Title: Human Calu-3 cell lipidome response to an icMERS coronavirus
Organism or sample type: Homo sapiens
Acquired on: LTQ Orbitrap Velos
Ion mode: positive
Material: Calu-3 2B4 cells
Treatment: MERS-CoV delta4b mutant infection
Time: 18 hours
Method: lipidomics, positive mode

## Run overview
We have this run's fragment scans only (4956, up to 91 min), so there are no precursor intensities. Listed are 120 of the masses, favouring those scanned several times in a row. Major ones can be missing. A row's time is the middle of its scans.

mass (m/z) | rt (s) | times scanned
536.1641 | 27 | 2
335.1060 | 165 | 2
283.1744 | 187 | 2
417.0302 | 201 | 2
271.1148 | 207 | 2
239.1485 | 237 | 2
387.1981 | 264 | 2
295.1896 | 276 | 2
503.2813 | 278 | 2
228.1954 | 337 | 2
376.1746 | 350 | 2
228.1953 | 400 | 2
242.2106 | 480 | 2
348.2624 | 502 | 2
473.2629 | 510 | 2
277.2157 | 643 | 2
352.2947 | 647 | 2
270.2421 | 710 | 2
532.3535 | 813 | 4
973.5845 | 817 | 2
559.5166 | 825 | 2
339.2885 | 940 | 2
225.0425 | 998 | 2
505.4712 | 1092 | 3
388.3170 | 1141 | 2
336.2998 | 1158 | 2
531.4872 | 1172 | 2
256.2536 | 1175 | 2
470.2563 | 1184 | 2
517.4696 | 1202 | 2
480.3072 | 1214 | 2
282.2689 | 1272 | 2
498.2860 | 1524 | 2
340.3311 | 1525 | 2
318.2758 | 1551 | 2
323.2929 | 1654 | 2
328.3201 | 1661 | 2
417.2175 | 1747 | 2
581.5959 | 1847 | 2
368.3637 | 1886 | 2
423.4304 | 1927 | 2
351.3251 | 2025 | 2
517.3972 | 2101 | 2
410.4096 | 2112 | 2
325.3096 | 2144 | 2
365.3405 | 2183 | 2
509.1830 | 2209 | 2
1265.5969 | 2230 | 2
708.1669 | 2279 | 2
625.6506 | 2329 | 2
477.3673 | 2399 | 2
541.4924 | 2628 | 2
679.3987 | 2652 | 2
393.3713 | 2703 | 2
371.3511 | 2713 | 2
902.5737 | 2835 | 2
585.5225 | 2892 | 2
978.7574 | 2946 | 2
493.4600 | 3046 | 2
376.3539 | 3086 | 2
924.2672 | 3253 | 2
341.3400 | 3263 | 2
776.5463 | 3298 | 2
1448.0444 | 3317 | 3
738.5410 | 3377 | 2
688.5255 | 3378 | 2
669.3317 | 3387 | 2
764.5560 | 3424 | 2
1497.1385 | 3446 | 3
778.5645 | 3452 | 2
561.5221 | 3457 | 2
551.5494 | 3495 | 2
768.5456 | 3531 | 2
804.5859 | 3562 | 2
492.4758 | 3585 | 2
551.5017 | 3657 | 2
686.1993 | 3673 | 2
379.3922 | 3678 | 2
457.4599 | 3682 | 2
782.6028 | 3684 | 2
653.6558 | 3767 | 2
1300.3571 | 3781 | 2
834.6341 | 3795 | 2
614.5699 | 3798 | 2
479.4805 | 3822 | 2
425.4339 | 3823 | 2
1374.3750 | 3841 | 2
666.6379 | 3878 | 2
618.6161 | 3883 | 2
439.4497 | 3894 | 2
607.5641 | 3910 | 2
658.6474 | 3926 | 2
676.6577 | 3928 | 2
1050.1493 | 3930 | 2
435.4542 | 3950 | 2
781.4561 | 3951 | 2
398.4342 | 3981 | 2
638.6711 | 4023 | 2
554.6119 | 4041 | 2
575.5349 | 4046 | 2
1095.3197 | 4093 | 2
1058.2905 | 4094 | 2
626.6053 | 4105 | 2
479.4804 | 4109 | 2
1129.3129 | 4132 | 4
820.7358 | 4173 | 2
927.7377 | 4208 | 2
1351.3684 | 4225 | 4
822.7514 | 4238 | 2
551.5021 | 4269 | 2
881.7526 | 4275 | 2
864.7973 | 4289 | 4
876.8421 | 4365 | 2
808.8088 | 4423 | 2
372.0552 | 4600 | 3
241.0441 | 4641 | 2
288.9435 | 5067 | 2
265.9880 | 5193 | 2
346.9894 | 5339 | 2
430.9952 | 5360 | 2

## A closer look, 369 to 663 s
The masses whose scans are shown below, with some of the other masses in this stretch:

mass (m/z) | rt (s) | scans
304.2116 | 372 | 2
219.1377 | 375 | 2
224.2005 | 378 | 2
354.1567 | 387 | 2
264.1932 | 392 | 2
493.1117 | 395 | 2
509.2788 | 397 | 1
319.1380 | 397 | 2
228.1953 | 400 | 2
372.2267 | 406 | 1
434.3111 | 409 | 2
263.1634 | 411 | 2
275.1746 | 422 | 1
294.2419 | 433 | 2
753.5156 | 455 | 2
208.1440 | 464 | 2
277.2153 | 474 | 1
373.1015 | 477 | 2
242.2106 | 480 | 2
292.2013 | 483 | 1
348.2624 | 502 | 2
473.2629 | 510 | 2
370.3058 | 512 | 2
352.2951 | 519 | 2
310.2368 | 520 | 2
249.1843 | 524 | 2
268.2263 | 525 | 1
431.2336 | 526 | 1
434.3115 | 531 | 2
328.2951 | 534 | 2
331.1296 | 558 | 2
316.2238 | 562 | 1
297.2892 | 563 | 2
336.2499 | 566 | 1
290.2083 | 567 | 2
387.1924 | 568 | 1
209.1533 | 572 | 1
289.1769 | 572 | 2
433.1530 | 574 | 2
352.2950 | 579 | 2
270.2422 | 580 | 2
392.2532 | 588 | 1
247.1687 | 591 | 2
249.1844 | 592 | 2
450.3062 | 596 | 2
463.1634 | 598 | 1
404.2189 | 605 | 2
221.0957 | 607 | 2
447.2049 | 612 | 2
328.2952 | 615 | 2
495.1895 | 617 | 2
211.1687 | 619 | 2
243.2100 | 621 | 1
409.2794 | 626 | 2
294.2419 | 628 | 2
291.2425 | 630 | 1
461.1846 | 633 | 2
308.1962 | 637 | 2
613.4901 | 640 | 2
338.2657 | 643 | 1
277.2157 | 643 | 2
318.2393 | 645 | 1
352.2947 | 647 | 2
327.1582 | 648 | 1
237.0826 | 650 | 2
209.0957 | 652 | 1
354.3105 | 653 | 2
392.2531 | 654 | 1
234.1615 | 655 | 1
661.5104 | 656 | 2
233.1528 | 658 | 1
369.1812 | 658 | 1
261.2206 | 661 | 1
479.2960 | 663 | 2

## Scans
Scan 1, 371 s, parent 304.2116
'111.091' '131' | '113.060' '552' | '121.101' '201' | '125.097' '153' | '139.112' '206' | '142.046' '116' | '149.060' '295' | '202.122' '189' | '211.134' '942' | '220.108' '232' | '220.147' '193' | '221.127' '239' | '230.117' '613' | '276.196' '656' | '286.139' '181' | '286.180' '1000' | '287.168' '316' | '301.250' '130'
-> Fragments with one fitting formula: 139.112 C9H15O+, 125.097 C8H13O+, 113.060 C6H9O2+, 111.091 C6H11N2+.

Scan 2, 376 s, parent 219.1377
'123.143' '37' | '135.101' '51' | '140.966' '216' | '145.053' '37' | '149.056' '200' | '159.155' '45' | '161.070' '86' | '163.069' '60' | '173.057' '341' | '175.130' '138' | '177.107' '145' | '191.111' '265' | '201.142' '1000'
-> Ion formula C14H19O2+; adduct and structure open. A better scan would help confirm this. Much of the strong signal is not assigned to this ion.

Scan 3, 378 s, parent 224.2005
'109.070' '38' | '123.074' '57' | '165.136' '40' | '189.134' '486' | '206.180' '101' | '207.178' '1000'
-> Ion formula C14H26NO+; adduct and structure open. A better scan would help confirm this.

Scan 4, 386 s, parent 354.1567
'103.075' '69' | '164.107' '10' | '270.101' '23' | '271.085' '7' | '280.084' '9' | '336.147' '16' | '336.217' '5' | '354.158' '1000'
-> Ion formula probably C17H25ClN3O3+.
Peak formulas, by exact mass:
- 354.158 precursor
- 336.147 C17H23ClN3O2+
- 280.084 C13H15ClN3O2+
- 271.085 C12H16ClN2O3+
- 270.101 C12H17ClN3O2+
- 164.107 C10H14NO+
- 103.075 C5H11O2+

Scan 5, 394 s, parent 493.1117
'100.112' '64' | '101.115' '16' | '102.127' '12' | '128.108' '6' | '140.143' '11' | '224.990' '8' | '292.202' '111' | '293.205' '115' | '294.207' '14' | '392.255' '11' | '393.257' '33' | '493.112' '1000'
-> Fragments with one fitting formula: 140.143 C9H18N+, 102.127 C6H16N+, 100.112 C6H14N+.

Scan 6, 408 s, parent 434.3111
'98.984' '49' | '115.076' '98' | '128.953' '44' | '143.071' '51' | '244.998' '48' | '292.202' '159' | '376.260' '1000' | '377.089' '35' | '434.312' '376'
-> Fragments with one fitting formula: 143.071 C7H11O3+, 115.076 C6H11O2+.

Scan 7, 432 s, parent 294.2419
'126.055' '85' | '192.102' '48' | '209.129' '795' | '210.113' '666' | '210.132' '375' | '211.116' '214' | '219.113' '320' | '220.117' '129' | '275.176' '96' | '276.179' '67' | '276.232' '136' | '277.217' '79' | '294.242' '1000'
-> Ion formula C18H32NO2+; adduct and structure open. A better scan would help confirm this.

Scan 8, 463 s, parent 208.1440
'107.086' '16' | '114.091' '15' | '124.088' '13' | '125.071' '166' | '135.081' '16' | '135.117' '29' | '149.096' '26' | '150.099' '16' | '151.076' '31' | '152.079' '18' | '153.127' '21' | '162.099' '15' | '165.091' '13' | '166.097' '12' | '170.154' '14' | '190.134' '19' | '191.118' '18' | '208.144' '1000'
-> C11H18N3O+; most likely C11H17N3O as [M+H]+. No structure assigned.
Peak formulas, by exact mass:
- 208.144 precursor
- 191.118 C11H15N2O+
- 190.134 C11H16N3+
- 166.097 C8H12N3O+
- 153.127 C10H17O+
- 149.096 C10H13O+
- 135.117 C10H15+
- 135.081 C9H11O+
- 125.071 C6H9N2O+
- 124.088 C6H10N3+
- 114.091 C6H12NO+
- 107.086 C8H11+

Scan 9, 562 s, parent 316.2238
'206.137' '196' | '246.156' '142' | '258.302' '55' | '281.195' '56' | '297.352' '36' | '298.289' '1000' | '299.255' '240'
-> Ion formula C18H31NNaO2+; adduct and structure open. Another ion of the same compound would help confirm this. Much of the strong signal is not assigned to this ion.

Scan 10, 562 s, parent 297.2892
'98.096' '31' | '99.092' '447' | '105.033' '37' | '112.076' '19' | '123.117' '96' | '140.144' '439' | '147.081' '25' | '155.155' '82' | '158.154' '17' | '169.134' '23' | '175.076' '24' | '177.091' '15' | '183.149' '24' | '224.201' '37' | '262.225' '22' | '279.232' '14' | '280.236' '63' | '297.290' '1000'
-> C18H37N2O+; most likely C18H36N2O as [M+H]+. No structure assigned.
Peak formulas, by exact mass:
- 297.290 precursor
- 224.201 C14H26NO+
- 183.149 C10H19N2O+
- 169.134 C9H17N2O+
- 155.155 C9H19N2+
- 140.144 C9H18N+
- 123.117 C9H15+
- 112.076 C6H10NO+
- 99.092 C5H11N2+
- 98.096 C6H12N+
Candidates for C18H36N2O [M+H]+, with the chance of each:
- 0.16 N-(2,2,6,6-tetramethylpiperidin-4-yl)nonanamide, CCCCCCCCC(=O)NC1CC(C)(C)NC(C)(C)C1
- 0.14 CC1(C)CC(OC2CC(C)(C)NC(C)(C)C2)CC(C)(C)N1
- 0.10 CC1(C)CCCC(C)(C)N1N1C(C)(C)CC(O)CC1(C)C
- 0.60 other

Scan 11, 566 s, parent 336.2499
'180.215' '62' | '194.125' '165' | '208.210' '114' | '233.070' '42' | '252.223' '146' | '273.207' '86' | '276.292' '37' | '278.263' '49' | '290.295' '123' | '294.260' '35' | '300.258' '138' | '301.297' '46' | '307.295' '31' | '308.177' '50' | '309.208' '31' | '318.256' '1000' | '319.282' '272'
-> Ion formula probably C18H35NNaO3+. Another ion of the same compound would help confirm this. Much of the strong signal is not assigned to this ion.

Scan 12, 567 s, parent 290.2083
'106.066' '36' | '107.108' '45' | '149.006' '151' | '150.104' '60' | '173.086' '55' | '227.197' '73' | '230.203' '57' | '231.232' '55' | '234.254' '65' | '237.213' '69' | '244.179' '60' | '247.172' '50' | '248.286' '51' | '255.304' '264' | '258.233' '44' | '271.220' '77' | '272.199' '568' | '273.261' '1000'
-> Ion formula C16H29NNaO2+; adduct and structure open. Another ion of the same compound would help confirm this. Much of the strong signal is not assigned to this ion.

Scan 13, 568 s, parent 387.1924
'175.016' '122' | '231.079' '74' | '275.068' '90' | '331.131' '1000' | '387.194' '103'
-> Precursor loses C4H8 to 331.131. Candidate ion formulas, none certain: C19H32O6P+ 0.39.

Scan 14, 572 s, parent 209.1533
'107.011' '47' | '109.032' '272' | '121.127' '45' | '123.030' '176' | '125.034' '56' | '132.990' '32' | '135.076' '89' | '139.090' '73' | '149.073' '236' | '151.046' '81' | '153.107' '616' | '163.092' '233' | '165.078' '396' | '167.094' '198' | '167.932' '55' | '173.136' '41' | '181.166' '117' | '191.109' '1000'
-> Ion formula C13H21O2+; adduct and structure open. A better scan would help confirm this. Much of the strong signal is not assigned to this ion.

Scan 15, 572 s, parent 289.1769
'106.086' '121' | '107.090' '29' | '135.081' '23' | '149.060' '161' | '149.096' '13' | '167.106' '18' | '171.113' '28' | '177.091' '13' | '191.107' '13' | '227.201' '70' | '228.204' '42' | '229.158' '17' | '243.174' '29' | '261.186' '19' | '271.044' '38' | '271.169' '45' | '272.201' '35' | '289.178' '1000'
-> Ion formula probably C16H26NaO3+. Another ion of the same compound would help confirm this.

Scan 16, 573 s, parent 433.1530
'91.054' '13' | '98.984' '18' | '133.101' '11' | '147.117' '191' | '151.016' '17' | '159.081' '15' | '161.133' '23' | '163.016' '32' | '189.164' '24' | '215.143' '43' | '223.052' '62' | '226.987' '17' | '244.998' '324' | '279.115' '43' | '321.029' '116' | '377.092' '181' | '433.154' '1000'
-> Precursor loses C4H8 to 377.092. Fragments with one fitting formula: 161.133 C12H17+, 147.117 C11H15+. Candidate ion formulas, none certain: C19H31O7P2+ 0.22.

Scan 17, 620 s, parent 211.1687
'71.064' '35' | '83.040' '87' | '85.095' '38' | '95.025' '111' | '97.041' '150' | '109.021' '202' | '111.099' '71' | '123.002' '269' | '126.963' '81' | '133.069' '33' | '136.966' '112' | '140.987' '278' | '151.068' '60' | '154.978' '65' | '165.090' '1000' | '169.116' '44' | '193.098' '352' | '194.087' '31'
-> Ion formula C13H23O2+; adduct and structure open. A better scan would help confirm this. Much of the strong signal is not assigned to this ion.

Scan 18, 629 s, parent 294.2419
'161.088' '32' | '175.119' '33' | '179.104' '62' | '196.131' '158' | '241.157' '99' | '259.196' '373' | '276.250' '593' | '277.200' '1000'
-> Ion formula C18H32NO2+; adduct and structure open. A better scan would help confirm this. Much of the strong signal is not assigned to this ion.

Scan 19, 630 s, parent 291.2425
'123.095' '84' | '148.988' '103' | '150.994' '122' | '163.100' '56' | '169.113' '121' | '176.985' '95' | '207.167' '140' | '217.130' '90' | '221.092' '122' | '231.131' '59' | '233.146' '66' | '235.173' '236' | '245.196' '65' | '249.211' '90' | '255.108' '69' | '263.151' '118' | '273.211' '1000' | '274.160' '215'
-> Ion formula probably C18H31N2O+. A better scan would help confirm this. Much of the strong signal is not assigned to this ion.

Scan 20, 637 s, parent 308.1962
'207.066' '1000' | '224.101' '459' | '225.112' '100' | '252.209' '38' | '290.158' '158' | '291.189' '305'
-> Ion formula probably C16H26N3O3+. A better scan would help confirm this.

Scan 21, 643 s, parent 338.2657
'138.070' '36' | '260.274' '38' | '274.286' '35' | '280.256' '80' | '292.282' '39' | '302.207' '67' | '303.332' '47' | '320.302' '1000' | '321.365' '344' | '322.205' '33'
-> Ion formula probably C18H37NNaO3+. Another ion of the same compound would help confirm this. Much of the strong signal is not assigned to this ion.

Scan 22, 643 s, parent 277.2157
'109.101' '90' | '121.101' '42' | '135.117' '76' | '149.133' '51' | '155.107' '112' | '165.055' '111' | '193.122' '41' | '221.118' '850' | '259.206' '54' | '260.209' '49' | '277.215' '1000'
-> Ion formula probably C18H29O2+.

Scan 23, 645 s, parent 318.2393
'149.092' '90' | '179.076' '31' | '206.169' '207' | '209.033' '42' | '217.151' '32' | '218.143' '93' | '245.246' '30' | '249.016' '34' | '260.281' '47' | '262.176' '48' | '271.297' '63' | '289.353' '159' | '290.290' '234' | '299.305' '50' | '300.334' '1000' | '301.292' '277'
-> Ion formula probably C18H33NNaO2+. Another ion of the same compound would help confirm this.

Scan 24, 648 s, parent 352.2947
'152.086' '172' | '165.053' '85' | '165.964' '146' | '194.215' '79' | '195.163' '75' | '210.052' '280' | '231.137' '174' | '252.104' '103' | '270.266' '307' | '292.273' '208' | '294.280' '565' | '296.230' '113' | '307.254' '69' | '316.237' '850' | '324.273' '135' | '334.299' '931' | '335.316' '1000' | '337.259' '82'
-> Ion formula probably C20H38N3O2+. A better scan would help confirm this. Much of the strong signal is not assigned to this ion.

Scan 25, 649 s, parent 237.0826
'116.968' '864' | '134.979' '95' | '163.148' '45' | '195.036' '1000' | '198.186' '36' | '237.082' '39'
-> Likely inorganic or metal-containing ion.

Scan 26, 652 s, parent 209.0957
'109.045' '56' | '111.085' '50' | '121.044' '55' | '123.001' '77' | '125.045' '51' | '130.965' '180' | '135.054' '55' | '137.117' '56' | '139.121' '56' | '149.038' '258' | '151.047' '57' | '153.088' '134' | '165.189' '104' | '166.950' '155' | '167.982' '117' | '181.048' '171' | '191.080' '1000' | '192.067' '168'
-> Ion formula C15H13O+; adduct and structure open. A better scan would help confirm this. Much of the strong signal is not assigned to this ion.

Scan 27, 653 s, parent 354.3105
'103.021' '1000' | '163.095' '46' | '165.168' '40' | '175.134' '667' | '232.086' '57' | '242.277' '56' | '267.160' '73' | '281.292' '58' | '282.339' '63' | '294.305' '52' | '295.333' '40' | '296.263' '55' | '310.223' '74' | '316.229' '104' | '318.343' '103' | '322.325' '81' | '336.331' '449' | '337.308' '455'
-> Likely siloxane background ion. A better scan would help confirm this.

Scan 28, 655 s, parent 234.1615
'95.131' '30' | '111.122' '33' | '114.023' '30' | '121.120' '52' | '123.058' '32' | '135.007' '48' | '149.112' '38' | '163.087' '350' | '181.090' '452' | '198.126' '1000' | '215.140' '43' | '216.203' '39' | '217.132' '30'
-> Ion formula probably C12H25ClNO+. A better scan would help confirm this. Much of the strong signal is not assigned to this ion.

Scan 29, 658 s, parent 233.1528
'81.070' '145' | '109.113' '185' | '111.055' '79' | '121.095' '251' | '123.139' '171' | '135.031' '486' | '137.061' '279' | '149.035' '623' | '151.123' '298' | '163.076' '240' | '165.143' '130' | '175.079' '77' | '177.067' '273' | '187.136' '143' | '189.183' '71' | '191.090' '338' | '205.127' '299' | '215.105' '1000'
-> Ion formula probably C15H21O2+. Much of the strong signal is not assigned to this ion.

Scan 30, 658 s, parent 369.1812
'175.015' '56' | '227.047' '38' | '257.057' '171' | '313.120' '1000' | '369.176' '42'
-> Ion formula probably C21H25N2O4+.

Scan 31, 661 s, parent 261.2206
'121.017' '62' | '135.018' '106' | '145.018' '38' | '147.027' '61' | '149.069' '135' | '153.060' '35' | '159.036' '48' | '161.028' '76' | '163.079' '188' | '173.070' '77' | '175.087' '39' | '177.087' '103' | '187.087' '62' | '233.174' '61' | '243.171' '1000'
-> Ion formula probably C18H29O+. A better scan would help confirm this. Much of the strong signal is not assigned to this ion.

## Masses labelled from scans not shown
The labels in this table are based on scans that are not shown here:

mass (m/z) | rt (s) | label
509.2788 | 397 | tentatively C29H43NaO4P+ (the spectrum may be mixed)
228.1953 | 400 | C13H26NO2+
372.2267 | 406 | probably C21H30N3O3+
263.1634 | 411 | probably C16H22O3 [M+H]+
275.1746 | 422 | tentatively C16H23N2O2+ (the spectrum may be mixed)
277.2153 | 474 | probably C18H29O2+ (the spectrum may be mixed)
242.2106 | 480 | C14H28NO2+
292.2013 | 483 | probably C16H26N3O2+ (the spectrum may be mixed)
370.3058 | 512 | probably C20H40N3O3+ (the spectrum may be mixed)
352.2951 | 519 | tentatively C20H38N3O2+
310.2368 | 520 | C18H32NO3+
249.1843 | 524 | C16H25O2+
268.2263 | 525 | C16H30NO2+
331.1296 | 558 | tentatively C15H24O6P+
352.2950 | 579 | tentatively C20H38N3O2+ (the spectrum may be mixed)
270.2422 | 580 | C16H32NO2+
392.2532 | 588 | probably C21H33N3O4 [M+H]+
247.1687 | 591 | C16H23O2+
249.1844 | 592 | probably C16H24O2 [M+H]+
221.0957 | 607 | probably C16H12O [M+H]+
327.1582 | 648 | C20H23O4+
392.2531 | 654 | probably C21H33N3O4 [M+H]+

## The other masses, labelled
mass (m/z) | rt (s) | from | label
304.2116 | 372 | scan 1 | not assigned
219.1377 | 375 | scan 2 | probably C14H19O2+ (the spectrum may be mixed)
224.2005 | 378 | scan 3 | probably C14H26NO+
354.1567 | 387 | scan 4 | tentatively C17H25ClN3O3+
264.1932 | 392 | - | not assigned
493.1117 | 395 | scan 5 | not assigned
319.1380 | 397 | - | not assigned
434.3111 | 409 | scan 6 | not assigned
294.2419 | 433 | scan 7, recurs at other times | probably C18H32NO2+ (perhaps background, or a peak's tail)
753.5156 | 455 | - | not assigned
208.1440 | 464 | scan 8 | probably C11H17N3O [M+H]+
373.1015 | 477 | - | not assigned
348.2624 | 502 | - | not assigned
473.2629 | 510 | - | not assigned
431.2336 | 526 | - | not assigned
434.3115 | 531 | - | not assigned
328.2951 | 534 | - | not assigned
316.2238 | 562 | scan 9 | probably C18H31NNaO2+ (the spectrum may be mixed)
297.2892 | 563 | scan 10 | probably C18H36N2O [M+H]+
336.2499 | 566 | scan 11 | tentatively C18H35NNaO3+ (the spectrum may be mixed)
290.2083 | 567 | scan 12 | probably C16H29NNaO2+ (the spectrum may be mixed)
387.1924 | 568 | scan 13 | not assigned
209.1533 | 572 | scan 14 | probably C13H21O2+ (the spectrum may be mixed)
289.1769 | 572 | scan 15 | tentatively C16H26NaO3+
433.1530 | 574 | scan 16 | not assigned
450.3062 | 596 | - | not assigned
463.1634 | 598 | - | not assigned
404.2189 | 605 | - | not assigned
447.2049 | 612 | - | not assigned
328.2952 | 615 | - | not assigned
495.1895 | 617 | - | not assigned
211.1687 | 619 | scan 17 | probably C13H23O2+ (the spectrum may be mixed)
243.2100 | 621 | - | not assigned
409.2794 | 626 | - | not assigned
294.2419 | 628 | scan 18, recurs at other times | probably C18H32NO2+ (the spectrum may be mixed) (perhaps background, or a peak's tail)
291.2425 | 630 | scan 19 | tentatively C18H31N2O+ (the spectrum may be mixed)
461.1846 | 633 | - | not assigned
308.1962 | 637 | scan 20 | tentatively C16H26N3O3+
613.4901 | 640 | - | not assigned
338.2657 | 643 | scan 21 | tentatively C18H37NNaO3+ (the spectrum may be mixed)
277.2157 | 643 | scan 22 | tentatively C18H29O2+
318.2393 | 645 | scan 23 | tentatively C18H33NNaO2+
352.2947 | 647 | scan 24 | tentatively C20H38N3O2+ (the spectrum may be mixed)
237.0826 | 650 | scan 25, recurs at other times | probably an inorganic or metal-containing ion (perhaps background, or a peak's tail)
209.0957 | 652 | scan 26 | probably C15H13O+ (the spectrum may be mixed)
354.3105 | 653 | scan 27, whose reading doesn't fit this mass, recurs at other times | not assigned (perhaps background, or a peak's tail)
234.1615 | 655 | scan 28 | tentatively C12H25ClNO+ (the spectrum may be mixed)
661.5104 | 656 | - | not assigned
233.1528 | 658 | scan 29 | tentatively C15H21O2+ (the spectrum may be mixed)
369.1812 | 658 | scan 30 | tentatively C21H25N2O4+
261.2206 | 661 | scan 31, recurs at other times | tentatively C18H29O+ (the spectrum may be mixed) (perhaps background, or a peak's tail)
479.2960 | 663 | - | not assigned